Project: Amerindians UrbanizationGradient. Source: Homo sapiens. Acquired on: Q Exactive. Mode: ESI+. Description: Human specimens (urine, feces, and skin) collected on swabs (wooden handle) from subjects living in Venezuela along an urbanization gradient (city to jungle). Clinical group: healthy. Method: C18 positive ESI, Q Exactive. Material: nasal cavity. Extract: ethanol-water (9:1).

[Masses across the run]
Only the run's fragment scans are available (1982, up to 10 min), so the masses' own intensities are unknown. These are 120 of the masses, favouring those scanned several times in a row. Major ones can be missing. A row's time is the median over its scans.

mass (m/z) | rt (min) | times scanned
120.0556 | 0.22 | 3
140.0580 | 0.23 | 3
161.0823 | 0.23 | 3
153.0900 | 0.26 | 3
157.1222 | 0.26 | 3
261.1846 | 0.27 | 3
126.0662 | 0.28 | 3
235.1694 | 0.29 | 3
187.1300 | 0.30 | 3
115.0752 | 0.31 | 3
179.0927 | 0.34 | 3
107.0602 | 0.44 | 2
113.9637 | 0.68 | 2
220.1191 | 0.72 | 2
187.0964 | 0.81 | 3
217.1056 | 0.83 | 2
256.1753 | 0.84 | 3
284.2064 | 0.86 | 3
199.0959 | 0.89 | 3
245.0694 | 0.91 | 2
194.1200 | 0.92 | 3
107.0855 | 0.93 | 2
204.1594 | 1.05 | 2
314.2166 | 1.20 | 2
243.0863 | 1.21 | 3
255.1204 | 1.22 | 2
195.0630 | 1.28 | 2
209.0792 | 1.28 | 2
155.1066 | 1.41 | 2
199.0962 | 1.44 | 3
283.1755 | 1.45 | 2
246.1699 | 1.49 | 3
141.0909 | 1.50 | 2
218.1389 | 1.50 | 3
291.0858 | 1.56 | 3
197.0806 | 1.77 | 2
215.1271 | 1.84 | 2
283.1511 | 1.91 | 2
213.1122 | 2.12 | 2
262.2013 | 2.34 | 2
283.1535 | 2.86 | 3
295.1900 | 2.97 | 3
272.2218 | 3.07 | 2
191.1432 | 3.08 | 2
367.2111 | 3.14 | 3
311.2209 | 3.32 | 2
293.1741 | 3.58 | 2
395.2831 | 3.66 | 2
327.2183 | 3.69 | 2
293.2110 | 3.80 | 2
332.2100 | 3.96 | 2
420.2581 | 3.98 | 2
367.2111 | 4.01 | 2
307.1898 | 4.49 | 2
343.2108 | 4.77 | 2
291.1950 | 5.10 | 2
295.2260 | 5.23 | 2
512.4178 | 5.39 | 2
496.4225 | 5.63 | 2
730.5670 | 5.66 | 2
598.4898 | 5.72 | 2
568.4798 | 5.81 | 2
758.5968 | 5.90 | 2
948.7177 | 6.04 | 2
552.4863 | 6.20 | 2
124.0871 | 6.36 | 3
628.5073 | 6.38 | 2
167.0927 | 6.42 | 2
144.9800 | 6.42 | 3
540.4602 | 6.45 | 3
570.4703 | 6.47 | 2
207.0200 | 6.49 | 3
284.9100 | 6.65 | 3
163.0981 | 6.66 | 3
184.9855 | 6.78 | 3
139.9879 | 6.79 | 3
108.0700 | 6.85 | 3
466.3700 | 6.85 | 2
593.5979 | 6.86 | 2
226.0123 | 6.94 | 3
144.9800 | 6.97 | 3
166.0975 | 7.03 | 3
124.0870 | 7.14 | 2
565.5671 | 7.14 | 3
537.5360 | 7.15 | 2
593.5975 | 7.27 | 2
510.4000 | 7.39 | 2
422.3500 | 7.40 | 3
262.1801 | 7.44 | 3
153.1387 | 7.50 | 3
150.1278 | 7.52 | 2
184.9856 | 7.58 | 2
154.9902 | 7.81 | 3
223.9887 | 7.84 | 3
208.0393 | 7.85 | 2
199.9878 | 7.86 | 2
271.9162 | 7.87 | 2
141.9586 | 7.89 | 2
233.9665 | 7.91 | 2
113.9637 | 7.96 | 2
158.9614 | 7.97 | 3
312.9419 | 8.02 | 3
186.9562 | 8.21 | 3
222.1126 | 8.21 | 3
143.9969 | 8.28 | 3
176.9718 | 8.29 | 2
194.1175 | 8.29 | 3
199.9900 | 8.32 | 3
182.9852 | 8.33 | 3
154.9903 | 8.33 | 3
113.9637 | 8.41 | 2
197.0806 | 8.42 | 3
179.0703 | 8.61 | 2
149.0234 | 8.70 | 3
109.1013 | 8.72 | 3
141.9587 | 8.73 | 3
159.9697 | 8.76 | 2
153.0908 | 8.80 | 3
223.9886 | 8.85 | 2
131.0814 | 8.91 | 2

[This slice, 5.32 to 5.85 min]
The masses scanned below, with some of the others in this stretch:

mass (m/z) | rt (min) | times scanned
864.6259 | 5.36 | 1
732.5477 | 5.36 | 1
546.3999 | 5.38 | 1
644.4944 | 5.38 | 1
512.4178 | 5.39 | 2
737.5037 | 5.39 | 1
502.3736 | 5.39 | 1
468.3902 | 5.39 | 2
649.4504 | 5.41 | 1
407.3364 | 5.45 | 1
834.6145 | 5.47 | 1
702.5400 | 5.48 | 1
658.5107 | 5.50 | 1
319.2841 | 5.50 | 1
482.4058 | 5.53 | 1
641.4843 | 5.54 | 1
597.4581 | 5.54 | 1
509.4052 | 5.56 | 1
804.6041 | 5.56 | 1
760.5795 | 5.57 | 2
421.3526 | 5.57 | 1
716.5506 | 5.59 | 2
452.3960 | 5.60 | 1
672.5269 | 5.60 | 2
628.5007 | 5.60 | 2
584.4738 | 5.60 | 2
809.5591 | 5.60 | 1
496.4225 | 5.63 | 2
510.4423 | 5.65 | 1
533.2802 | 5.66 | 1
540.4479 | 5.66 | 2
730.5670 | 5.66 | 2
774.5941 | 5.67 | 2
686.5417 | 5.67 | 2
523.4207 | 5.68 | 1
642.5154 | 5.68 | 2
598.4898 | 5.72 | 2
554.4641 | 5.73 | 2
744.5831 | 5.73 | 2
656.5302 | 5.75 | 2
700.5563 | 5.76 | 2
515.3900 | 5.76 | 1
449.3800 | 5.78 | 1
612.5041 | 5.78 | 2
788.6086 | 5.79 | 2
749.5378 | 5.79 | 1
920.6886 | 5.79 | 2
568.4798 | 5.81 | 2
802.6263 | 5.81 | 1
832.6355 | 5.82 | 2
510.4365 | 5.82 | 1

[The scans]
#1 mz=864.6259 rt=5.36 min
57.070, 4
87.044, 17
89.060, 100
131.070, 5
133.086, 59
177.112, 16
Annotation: Likely formula C42H86O16 ([M+NH4]+, ion C42H90NO16+). (p = 0.90). Class: Organooxygen compounds.
Peaks: 177.112 = C8H17O4+; 133.086 = C6H13O3+; 131.070 = C6H11O3+; 89.060 = C4H9O2+; 87.044 = C4H7O2+; 57.070 = C4H9+

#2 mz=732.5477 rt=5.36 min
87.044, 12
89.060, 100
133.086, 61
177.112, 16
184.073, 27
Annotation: Tentatively CCCCCCCCCCCCOCCOCCOCCOCCOCCOCCOCCOCCOCCOCCOCCOCCO or a related isomer (C36H74O13, [M+NH4]+). (p = 0.59). Class: Organooxygen compounds.
Peaks: 177.112 = C8H17O4+; 133.086 = C6H13O3+; 89.060 = C4H9O2+; 87.044 = C4H7O2+

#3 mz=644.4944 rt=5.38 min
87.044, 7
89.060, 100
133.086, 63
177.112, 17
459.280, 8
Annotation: Likely formula C32H66O11 ([M+NH4]+, ion C32H70NO11+). (p = 0.90). Class: Organooxygen compounds.
Peaks: 459.280 = C20H43O11+; 177.112 = C8H17O4+; 133.086 = C6H13O3+; 89.060 = C4H9O2+; 87.044 = C4H7O2+
Ranked candidates for C32H66O11 [M+NH4]+: CCCCCCCCCCCCOCCOCCOCCOCCOCCOCCOCCOCCOCCOCCO (0.37); CC(C)CC(C)CC(CC(C)C)OCCOCCOCCOCCOCCOCCOCCOCCOCCOCCO (0.06); CCCCCCCCCCC(C)OCCOCCOCCOCCOCCOCCOCCOCCOCCOCCO (in silico) (0.04); something else (0.53)

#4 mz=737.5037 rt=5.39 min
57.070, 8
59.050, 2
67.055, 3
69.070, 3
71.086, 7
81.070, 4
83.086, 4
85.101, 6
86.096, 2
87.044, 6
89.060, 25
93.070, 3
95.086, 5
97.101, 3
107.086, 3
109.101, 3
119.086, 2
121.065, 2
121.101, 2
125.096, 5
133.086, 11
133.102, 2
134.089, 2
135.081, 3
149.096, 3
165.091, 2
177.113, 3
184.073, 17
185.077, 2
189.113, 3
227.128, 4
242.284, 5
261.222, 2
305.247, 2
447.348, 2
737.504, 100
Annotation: Elutes with scan 2, and together they fit one molecule, C36H74O13, as [M+NH4]+ there and [M+Na]+ here. Without that clue: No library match. No formula scored well. By mass alone: 149.096 C10H13O+, 135.081 C9H11O+, 133.102 C10H13+, 121.065 C8H9O+, 119.086 C9H11+, 109.101 C8H13+, 107.086 C8H11+, 97.101 C7H13+, 95.086 C7H11+, 93.070 C7H9+, 89.060 C4H9O2+, 87.044 C4H7O2+, 86.096 C5H12N+, 85.101 C6H13+, 83.086 C6H11+, 81.070 C6H9+, 71.086 C5H11+, 69.070 C5H9+, 67.055 C5H7+, 59.050 C3H7O+, 57.070 C4H9+. Commonly read as 89.060 (polyethylene glycol unit), though other structures fit.

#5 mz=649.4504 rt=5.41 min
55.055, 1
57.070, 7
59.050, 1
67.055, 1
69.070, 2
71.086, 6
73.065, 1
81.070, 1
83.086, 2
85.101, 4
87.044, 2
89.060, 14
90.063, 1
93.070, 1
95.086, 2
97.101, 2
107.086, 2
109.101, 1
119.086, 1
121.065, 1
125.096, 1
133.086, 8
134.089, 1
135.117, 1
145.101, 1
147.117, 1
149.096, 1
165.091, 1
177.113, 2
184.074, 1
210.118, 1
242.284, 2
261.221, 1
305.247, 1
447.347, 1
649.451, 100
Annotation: Appears at about the same time as scan 3, and the two masses fit one molecule, C32H66O11, as [M+NH4]+ there and [M+Na]+ here. The ion is then C32H66NaO11+.
Peaks: 649.451 = precursor; 305.247 = C20H33O2+; 261.221 = C18H29O+; 177.113 = C8H17O4+; 165.091 = C10H13O2+; 149.096 = C10H13O+; 147.117 = C11H15+; 145.101 = C11H13+; 135.117 = C10H15+; 133.086 = C6H13O3+; 121.065 = C8H9O+; 119.086 = C9H11+; 109.101 = C8H13+; 107.086 = C8H11+; 97.101 = C7H13+; 95.086 = C7H11+; 93.070 = C7H9+; 89.060 = C4H9O2+; 87.044 = C4H7O2+; 85.101 = C6H13+; 83.086 = C6H11+; 81.070 = C6H9+; 73.065 = C4H9O+; 71.086 = C5H11+; 69.070 = C5H9+; 67.055 = C5H7+; 59.050 = C3H7O+; 57.070 = C4H9+; 55.055 = C4H7+

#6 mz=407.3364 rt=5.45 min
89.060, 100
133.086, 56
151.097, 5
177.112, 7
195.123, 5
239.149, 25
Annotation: Laureth-5, C22H46O6, [M+H]+, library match (level 2). SMILES CCCCCCCCCCCCOCCOCCOCCOCCOCCO Branching and double-bond position are not determined by this spectrum. Compound class: Organic oxygen compounds > Organooxygen compounds.
Peaks: 239.149 = C10H23O6+; 195.123 = C8H19O5+; 151.097 = C6H15O4+

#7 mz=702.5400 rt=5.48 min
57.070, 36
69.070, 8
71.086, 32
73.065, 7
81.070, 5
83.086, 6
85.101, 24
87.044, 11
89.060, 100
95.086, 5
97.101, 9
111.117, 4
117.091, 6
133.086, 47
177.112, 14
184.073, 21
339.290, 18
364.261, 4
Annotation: Likely formula C35H72O12 ([M+NH4]+, ion C35H76NO12+). (p = 0.93). Class: Organooxygen compounds.
Peaks: 339.290 = C21H39O3+; 177.112 = C8H17O4+; 133.086 = C6H13O3+; 117.091 = C6H13O2+; 111.117 = C8H15+; 97.101 = C7H13+; 95.086 = C7H11+; 89.060 = C4H9O2+; 87.044 = C4H7O2+; 85.101 = C6H13+; 83.086 = C6H11+; 81.070 = C6H9+; 73.065 = C4H9O+; 71.086 = C5H11+; 69.070 = C5H9+; 57.070 = C4H9+

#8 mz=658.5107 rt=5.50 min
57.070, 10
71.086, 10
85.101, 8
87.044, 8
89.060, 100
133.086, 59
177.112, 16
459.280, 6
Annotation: Tentatively C13-Alcohol-10-ethoxylate, CCCCCCCCCCCCCOCCOCCOCCOCCOCCOCCOCCOCCOCCOCCO or a related isomer (C33H68O11, [M+NH4]+). (p = 0.52). Class: Organooxygen compounds.
Peaks: 459.280 = C20H43O11+; 177.112 = C8H17O4+; 133.086 = C6H13O3+; 89.060 = C4H9O2+; 87.044 = C4H7O2+; 85.101 = C6H13+; 71.086 = C5H11+; 57.070 = C4H9+

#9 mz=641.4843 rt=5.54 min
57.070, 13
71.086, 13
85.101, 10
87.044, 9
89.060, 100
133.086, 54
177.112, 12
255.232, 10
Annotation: Appears at about the same time as scan 8, and together they fit one molecule, C33H68O11, as [M+NH4]+ there and [M+H]+ here. That would make the ion C33H69O11+.
Peaks: 255.232 = C16H31O2+; 177.112 = C8H17O4+; 133.086 = C6H13O3+; 89.060 = C4H9O2+; 87.044 = C4H7O2+; 85.101 = C6H13+; 71.086 = C5H11+; 57.070 = C4H9+

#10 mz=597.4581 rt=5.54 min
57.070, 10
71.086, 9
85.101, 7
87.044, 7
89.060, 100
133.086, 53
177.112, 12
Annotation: The ion is C31H65O10+. (p = 0.99). Class: Organooxygen compounds.
Peaks: 177.112 = C8H17O4+; 133.086 = C6H13O3+; 89.060 = C4H9O2+; 87.044 = C4H7O2+; 85.101 = C6H13+; 71.086 = C5H11+; 57.070 = C4H9+

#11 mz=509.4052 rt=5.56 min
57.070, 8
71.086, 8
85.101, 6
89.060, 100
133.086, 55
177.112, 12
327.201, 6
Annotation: Likely formula C27H56O8 ([M+H]+, ion C27H57O8+). (p = 0.96). Class: Organooxygen compounds.
Peaks: 327.201 = C14H31O8+; 85.101 = C6H13+; 71.086 = C5H11+; 57.070 = C4H9+
Ranked candidates for C27H56O8 [M+H]+: CCCCCCCCCCCCCOCCOCCOCCOCCOCCOCCOCCO (0.17); CCCCCCCCCCCC(C)OCCOCCOCCOCCOCCOCCOCCO (in silico) (0.08); CC(C)CCCCCCCCCCOCCOCCOCCOCCOCCOCCOCCO (0.04); something else (0.71)

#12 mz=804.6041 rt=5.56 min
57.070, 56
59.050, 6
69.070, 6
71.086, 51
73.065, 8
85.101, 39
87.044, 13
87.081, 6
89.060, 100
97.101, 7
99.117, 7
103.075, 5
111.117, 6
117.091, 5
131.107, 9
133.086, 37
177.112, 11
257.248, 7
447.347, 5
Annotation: Tentatively CCCCCCCCCCCCCCOCCOCCOCCOCCOCCOCCOCCOCCOCCOCCOCCOCCOCCO or a related isomer (C40H82O14, [M+NH4]+). (p = 0.51). Class: Organooxygen compounds.
Peaks: 257.248 = C16H33O2+; 177.112 = C8H17O4+; 133.086 = C6H13O3+; 131.107 = C7H15O2+; 117.091 = C6H13O2+; 111.117 = C8H15+; 103.075 = C5H11O2+; 99.117 = C7H15+; 97.101 = C7H13+; 89.060 = C4H9O2+; 87.081 = C5H11O+; 87.044 = C4H7O2+; 85.101 = C6H13+; 73.065 = C4H9O+; 71.086 = C5H11+; 69.070 = C5H9+; 59.050 = C3H7O+; 57.070 = C4H9+

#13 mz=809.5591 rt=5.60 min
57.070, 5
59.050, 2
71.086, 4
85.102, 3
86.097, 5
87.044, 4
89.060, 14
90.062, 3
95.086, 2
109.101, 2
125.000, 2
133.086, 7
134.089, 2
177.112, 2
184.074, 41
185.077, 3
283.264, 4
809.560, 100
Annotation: Elutes with scan 12, and together they fit one molecule, C40H82O14, as [M+NH4]+ there and [M+Na]+ here. Going by this scan only: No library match. No formula scored well. By mass alone: 133.086 C6H13O3+, 95.086 C7H11+, 89.060 C4H9O2+, 87.044 C4H7O2+, 86.097 C5H12N+, 85.102 C6H13+, 71.086 C5H11+, 59.050 C3H7O+, 57.070 C4H9+. Commonly read as 133.086 (polyethylene glycol unit), 89.060 (polyethylene glycol unit), though other structures fit.

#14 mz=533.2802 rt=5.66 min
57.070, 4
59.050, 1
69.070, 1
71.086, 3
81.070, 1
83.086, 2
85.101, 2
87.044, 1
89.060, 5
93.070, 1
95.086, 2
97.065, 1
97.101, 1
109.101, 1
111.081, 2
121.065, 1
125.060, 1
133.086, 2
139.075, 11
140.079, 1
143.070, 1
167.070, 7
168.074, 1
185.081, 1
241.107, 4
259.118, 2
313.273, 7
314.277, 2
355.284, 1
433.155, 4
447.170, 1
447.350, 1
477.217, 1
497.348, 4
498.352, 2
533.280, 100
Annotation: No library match. Candidate ion formulas, none certain: C22H45O14+ 0.74. The first would be C22H44O14 as [M+H]+. If C22H45O14+: peaks explained: 477.217 C18H37O14+, 447.170 C16H31O14+, 433.155 C15H29O14+, 313.273 C19H37O3+, 259.118 C12H19O6+, 241.107 C12H17O5+, 185.081 C9H13O4+, 167.070 C9H11O3+, 143.070 C7H11O3+, 139.075 C8H11O2+, 133.086 C6H13O3+, 125.060 C7H9O2+, 121.065 C8H9O+, 111.081 C7H11O+, 109.101 C8H13+, 97.101 C7H13+, 97.065 C6H9O+, 95.086 C7H11+, 93.070 C7H9+, 89.060 C4H9O2+, 87.044 C4H7O2+, 85.101 C6H13+, 83.086 C6H11+, 81.070 C6H9+, 71.086 C5H11+, 69.070 C5H9+, 59.050 C3H7O+, 57.070 C4H9+.

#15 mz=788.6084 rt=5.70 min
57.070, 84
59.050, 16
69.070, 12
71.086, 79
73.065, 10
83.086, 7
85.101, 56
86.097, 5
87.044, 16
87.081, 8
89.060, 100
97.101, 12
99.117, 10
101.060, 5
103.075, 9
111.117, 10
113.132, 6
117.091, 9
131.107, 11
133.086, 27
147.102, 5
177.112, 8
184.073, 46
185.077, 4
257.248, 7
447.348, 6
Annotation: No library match. No formula scored well. By mass alone: 117.091 C6H13O2+, 113.132 C8H17+, 111.117 C8H15+, 103.075 C5H11O2+, 101.060 C5H9O2+, 99.117 C7H15+, 97.101 C7H13+, 89.060 C4H9O2+, 87.081 C5H11O+, 87.044 C4H7O2+, 86.097 C5H12N+, 85.101 C6H13+, 83.086 C6H11+, 73.065 C4H9O+, 71.086 C5H11+, 69.070 C5H9+, 59.050 C3H7O+, 57.070 C4H9+. Commonly read as 89.060 (polyethylene glycol unit), though other structures fit.

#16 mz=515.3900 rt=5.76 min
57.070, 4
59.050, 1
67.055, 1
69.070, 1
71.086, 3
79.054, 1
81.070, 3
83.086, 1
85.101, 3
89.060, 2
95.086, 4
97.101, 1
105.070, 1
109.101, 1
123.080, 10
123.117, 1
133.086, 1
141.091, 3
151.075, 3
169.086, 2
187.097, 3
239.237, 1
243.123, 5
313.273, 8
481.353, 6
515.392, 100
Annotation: Tentatively CCCCCCCCCCCCCCCOCCOCCOCCOCCOCCOCCO or a related isomer (C27H56O7, [M+Na]+). This ion alone may not settle the call. (p = 0.50).
Peaks: 515.392 = precursor; 313.273 = C19H37O3+; 239.237 = C16H31O+; 187.097 = C9H15O4+; 169.086 = C9H13O3+; 151.075 = C9H11O2+; 141.091 = C8H13O2+; 123.117 = C9H15+; 109.101 = C8H13+; 105.070 = C8H9+; 97.101 = C7H13+; 95.086 = C7H11+; 85.101 = C6H13+; 83.086 = C6H11+; 81.070 = C6H9+; 79.054 = C6H7+; 71.086 = C5H11+; 69.070 = C5H9+; 67.055 = C5H7+; 59.050 = C3H7O+; 57.070 = C4H9+

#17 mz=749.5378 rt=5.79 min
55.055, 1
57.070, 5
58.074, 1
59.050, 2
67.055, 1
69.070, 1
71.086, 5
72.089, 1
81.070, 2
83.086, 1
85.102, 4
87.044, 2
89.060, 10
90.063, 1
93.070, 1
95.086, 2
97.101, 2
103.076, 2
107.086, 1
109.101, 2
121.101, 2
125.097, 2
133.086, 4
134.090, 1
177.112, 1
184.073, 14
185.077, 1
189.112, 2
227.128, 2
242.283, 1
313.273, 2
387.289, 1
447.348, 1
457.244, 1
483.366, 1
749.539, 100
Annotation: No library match. No formula scored well. By mass alone: 109.101 C8H13+, 107.086 C8H11+, 103.076 C5H11O2+, 97.101 C7H13+, 95.086 C7H11+, 93.070 C7H9+, 89.060 C4H9O2+, 87.044 C4H7O2+, 85.102 C6H13+, 83.086 C6H11+, 81.070 C6H9+, 71.086 C5H11+, 67.055 C5H7+, 59.050 C3H7O+, 57.070 C4H9+. Commonly read as 89.060 (polyethylene glycol unit), though other structures fit.

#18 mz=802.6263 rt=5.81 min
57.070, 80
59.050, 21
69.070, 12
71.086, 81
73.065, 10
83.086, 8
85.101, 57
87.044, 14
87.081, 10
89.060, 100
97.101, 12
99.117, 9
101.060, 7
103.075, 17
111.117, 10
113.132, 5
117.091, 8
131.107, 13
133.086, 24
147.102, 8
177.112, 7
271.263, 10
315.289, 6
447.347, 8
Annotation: Ion formula probably C41H88NO13+. (p = 0.67).
Peaks: 315.289 = C19H39O3+; 271.263 = C17H35O2+; 177.112 = C8H17O4+; 147.102 = C7H15O3+; 133.086 = C6H13O3+; 131.107 = C7H15O2+; 117.091 = C6H13O2+; 113.132 = C8H17+; 111.117 = C8H15+; 103.075 = C5H11O2+; 101.060 = C5H9O2+; 99.117 = C7H15+; 97.101 = C7H13+; 89.060 = C4H9O2+; 87.081 = C5H11O+; 87.044 = C4H7O2+; 85.101 = C6H13+; 83.086 = C6H11+; 73.065 = C4H9O+; 71.086 = C5H11+; 69.070 = C5H9+; 59.050 = C3H7O+; 57.070 = C4H9+
Ranked candidates for C41H84O13 [M+NH4]+: CCCCCCCCCCCCCOCCOCCOCCOCCOCCOCCOCCOCCOCCOCCOCCOCCOCCCC (0.15); CCCCCCCCCCCCCCCCCOCCOCCOCCOCCOCCOCCOCCOCCOCCOCCOCCOCCO (0.08); something else (0.77)

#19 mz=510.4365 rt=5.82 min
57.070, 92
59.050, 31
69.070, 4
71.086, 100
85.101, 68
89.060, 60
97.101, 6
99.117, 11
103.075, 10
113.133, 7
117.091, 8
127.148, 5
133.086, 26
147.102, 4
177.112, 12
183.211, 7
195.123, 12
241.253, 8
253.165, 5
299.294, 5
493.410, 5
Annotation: Elutes with scan 16, and together they fit one molecule, C27H56O7, as [M+Na]+ there and [M+NH4]+ here. Tentatively CCCCCCCCCCCCCCCOCCOCCOCCOCCOCCOCCO or a related isomer (C27H56O7, [M+NH4]+). (p = 0.52). Class: Organooxygen compounds.
Peaks: 493.410 = C27H57O7+; 253.165 = C11H25O6+; 241.253 = C16H33O+; 195.123 = C8H19O5+; 183.211 = C13H27+; 147.102 = C7H15O3+; 127.148 = C9H19+; 117.091 = C6H13O2+; 113.133 = C8H17+; 103.075 = C5H11O2+; 99.117 = C7H15+; 97.101 = C7H13+; 85.101 = C6H13+; 71.086 = C5H11+; 69.070 = C5H9+; 59.050 = C3H7O+; 57.070 = C4H9+
Ranked candidates for C27H56O7 [M+NH4]+: CCCCCCCCCCCCCCCOCCOCCOCCOCCOCCOCCO (0.36); CCCCCCCCCCCCOCCOCCOCCOCCOCCOCCOC(C)C (0.05); something else (0.59)

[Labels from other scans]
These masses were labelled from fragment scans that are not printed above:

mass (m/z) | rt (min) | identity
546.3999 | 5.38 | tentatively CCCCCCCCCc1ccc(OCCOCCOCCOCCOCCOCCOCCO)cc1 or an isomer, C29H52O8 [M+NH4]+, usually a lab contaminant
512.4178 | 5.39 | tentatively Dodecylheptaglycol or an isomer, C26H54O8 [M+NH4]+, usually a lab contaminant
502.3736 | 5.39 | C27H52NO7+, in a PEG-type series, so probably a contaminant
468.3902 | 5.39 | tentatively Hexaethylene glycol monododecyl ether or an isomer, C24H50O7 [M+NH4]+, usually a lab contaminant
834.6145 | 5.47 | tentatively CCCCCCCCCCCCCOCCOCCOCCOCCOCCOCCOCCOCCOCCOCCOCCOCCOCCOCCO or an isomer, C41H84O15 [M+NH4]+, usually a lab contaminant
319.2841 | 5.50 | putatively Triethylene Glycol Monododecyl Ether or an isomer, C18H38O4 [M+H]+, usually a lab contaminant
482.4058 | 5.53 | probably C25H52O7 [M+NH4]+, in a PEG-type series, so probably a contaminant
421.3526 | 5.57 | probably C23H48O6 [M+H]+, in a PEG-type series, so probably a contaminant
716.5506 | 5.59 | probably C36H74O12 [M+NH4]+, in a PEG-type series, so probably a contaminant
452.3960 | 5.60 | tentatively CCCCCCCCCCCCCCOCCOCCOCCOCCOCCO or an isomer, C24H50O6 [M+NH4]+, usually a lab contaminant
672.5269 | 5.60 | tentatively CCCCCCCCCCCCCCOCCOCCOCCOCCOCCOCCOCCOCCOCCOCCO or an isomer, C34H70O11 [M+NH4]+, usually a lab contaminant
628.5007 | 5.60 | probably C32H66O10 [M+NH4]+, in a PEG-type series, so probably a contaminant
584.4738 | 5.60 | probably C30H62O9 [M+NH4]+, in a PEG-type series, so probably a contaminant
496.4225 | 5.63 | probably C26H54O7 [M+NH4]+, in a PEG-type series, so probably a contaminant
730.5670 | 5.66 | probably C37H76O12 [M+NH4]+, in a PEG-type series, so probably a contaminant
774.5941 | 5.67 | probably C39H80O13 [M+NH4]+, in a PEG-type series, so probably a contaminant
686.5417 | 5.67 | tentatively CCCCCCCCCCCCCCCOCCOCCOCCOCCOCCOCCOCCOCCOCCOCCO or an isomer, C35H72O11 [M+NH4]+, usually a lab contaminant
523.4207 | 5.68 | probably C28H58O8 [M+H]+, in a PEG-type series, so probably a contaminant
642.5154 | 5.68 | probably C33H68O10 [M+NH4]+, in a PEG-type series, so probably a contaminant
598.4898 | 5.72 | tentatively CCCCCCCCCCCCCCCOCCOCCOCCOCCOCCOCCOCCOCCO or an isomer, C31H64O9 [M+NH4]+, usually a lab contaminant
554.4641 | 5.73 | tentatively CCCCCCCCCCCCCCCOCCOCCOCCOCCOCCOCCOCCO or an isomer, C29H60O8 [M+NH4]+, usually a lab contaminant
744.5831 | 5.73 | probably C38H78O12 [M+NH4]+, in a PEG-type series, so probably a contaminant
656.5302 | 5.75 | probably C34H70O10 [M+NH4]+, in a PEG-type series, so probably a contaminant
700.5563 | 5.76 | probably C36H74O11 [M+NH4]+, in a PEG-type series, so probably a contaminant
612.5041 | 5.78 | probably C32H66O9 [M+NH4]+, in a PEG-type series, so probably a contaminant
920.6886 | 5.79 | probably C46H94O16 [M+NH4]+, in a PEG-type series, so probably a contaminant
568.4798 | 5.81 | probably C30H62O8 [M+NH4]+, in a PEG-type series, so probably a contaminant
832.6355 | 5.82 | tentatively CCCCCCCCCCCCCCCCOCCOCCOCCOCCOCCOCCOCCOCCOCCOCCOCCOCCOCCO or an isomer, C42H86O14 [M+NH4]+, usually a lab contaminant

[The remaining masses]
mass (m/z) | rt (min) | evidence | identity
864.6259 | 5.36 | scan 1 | probably C42H86O16 [M+NH4]+, in a PEG-type series, so probably a contaminant
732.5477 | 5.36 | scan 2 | tentatively CCCCCCCCCCCCOCCOCCOCCOCCOCCOCCOCCOCCOCCOCCOCCOCCO or an isomer, C36H74O13 [M+NH4]+, usually a lab contaminant
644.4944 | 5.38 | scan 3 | probably C32H66O11 [M+NH4]+, in a PEG-type series, so probably a contaminant
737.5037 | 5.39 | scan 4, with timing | probably [M+Na]+ of the molecule that gives 732.5477 (C36H74O13), usually a lab contaminant
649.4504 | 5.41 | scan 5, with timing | probably [M+Na]+ of the molecule that gives 644.4944 (C32H66O11), in a PEG-type series, so probably a contaminant
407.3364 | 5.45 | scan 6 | putatively Laureth-5 or an isomer, C22H46O6 [M+H]+, usually a lab contaminant
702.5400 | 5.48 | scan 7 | probably C35H72O12 [M+NH4]+
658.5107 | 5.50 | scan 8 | tentatively C13-Alcohol-10-ethoxylate or an isomer, C33H68O11 [M+NH4]+, usually a lab contaminant
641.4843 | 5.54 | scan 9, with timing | probably [M+H]+ of the molecule that gives 658.5107 (tentatively C13-Alcohol-10-ethoxylate or an isomer), usually a lab contaminant
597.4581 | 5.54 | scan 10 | C31H65O10+, in a PEG-type series, so probably a contaminant
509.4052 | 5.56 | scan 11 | probably C27H56O8 [M+H]+, in a PEG-type series, so probably a contaminant
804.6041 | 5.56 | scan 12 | tentatively CCCCCCCCCCCCCCOCCOCCOCCOCCOCCOCCOCCOCCOCCOCCOCCOCCOCCO or an isomer, C40H82O14 [M+NH4]+, usually a lab contaminant
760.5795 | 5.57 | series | likely a PEG-type polymer or detergent, in a series with steps of C2H4O
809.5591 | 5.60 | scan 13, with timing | probably [M+Na]+ of the molecule that gives 804.6041 (C40H82O14), usually a lab contaminant
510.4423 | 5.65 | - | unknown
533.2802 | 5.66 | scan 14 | unknown
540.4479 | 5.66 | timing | probably [M+NH4]+ of the molecule that gives 523.4207 (C28H58O8), in a PEG-type series, so probably a contaminant
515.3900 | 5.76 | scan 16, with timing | probably [M+Na]+ of the molecule that gives 510.4365 (tentatively CCCCCCCCCCCCCCCOCCOCCOCCOCCOCCOCCO or an isomer), usually a lab contaminant
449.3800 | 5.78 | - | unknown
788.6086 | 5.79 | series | likely a PEG-type polymer or detergent, in a series with steps of C2H4O
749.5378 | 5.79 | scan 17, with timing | probably [M+Na]+ of the molecule that gives 744.5831 (C38H78O12), in a PEG-type series, so probably a contaminant
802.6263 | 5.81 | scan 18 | tentatively C41H88NO13+
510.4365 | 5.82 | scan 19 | tentatively CCCCCCCCCCCCCCCOCCOCCOCCOCCOCCOCCO or an isomer, C27H56O7 [M+NH4]+, usually a lab contaminant

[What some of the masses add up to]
- At 5.36 min, 2 masses probably come from one molecule, tentatively CCCCCCCCCCCCOCCOCCOCCOCCOCCOCCOCCOCCOCCOCCOCCOCCO or an isomer (C36H74O13), usually a lab contaminant: 732.5477 [M+NH4]+ and 737.5037 [M+Na]+.
- At 5.38 min, 2 masses probably come from one molecule, C32H66O11, in a PEG-type series, so probably a contaminant: 644.4944 [M+NH4]+ and 649.4504 [M+Na]+.
- At 5.50 min, 2 masses probably come from one molecule, tentatively C13-Alcohol-10-ethoxylate or an isomer (C33H68O11), usually a lab contaminant: 658.5107 [M+NH4]+ and 641.4843 [M+H]+.
- At 5.56 min, 2 masses probably come from one molecule, tentatively CCCCCCCCCCCCCCOCCOCCOCCOCCOCCOCCOCCOCCOCCOCCOCCOCCOCCO or an isomer (C40H82O14), usually a lab contaminant: 804.6041 [M+NH4]+ and 809.5591 [M+Na]+.
- At 5.68 min, 2 masses probably come from one molecule, C28H58O8, in a PEG-type series, so probably a contaminant: 523.4207 [M+H]+ and 540.4479 [M+NH4]+.
- At 5.73 min, 2 masses probably come from one molecule, C38H78O12, in a PEG-type series, so probably a contaminant: 744.5831 [M+NH4]+ and 749.5378 [M+Na]+.
- At 5.82 min, 2 masses probably come from one molecule, tentatively CCCCCCCCCCCCCCCOCCOCCOCCOCCOCCOCCO or an isomer (C27H56O7), usually a lab contaminant: 510.4365 [M+NH4]+ and 515.3900 [M+Na]+.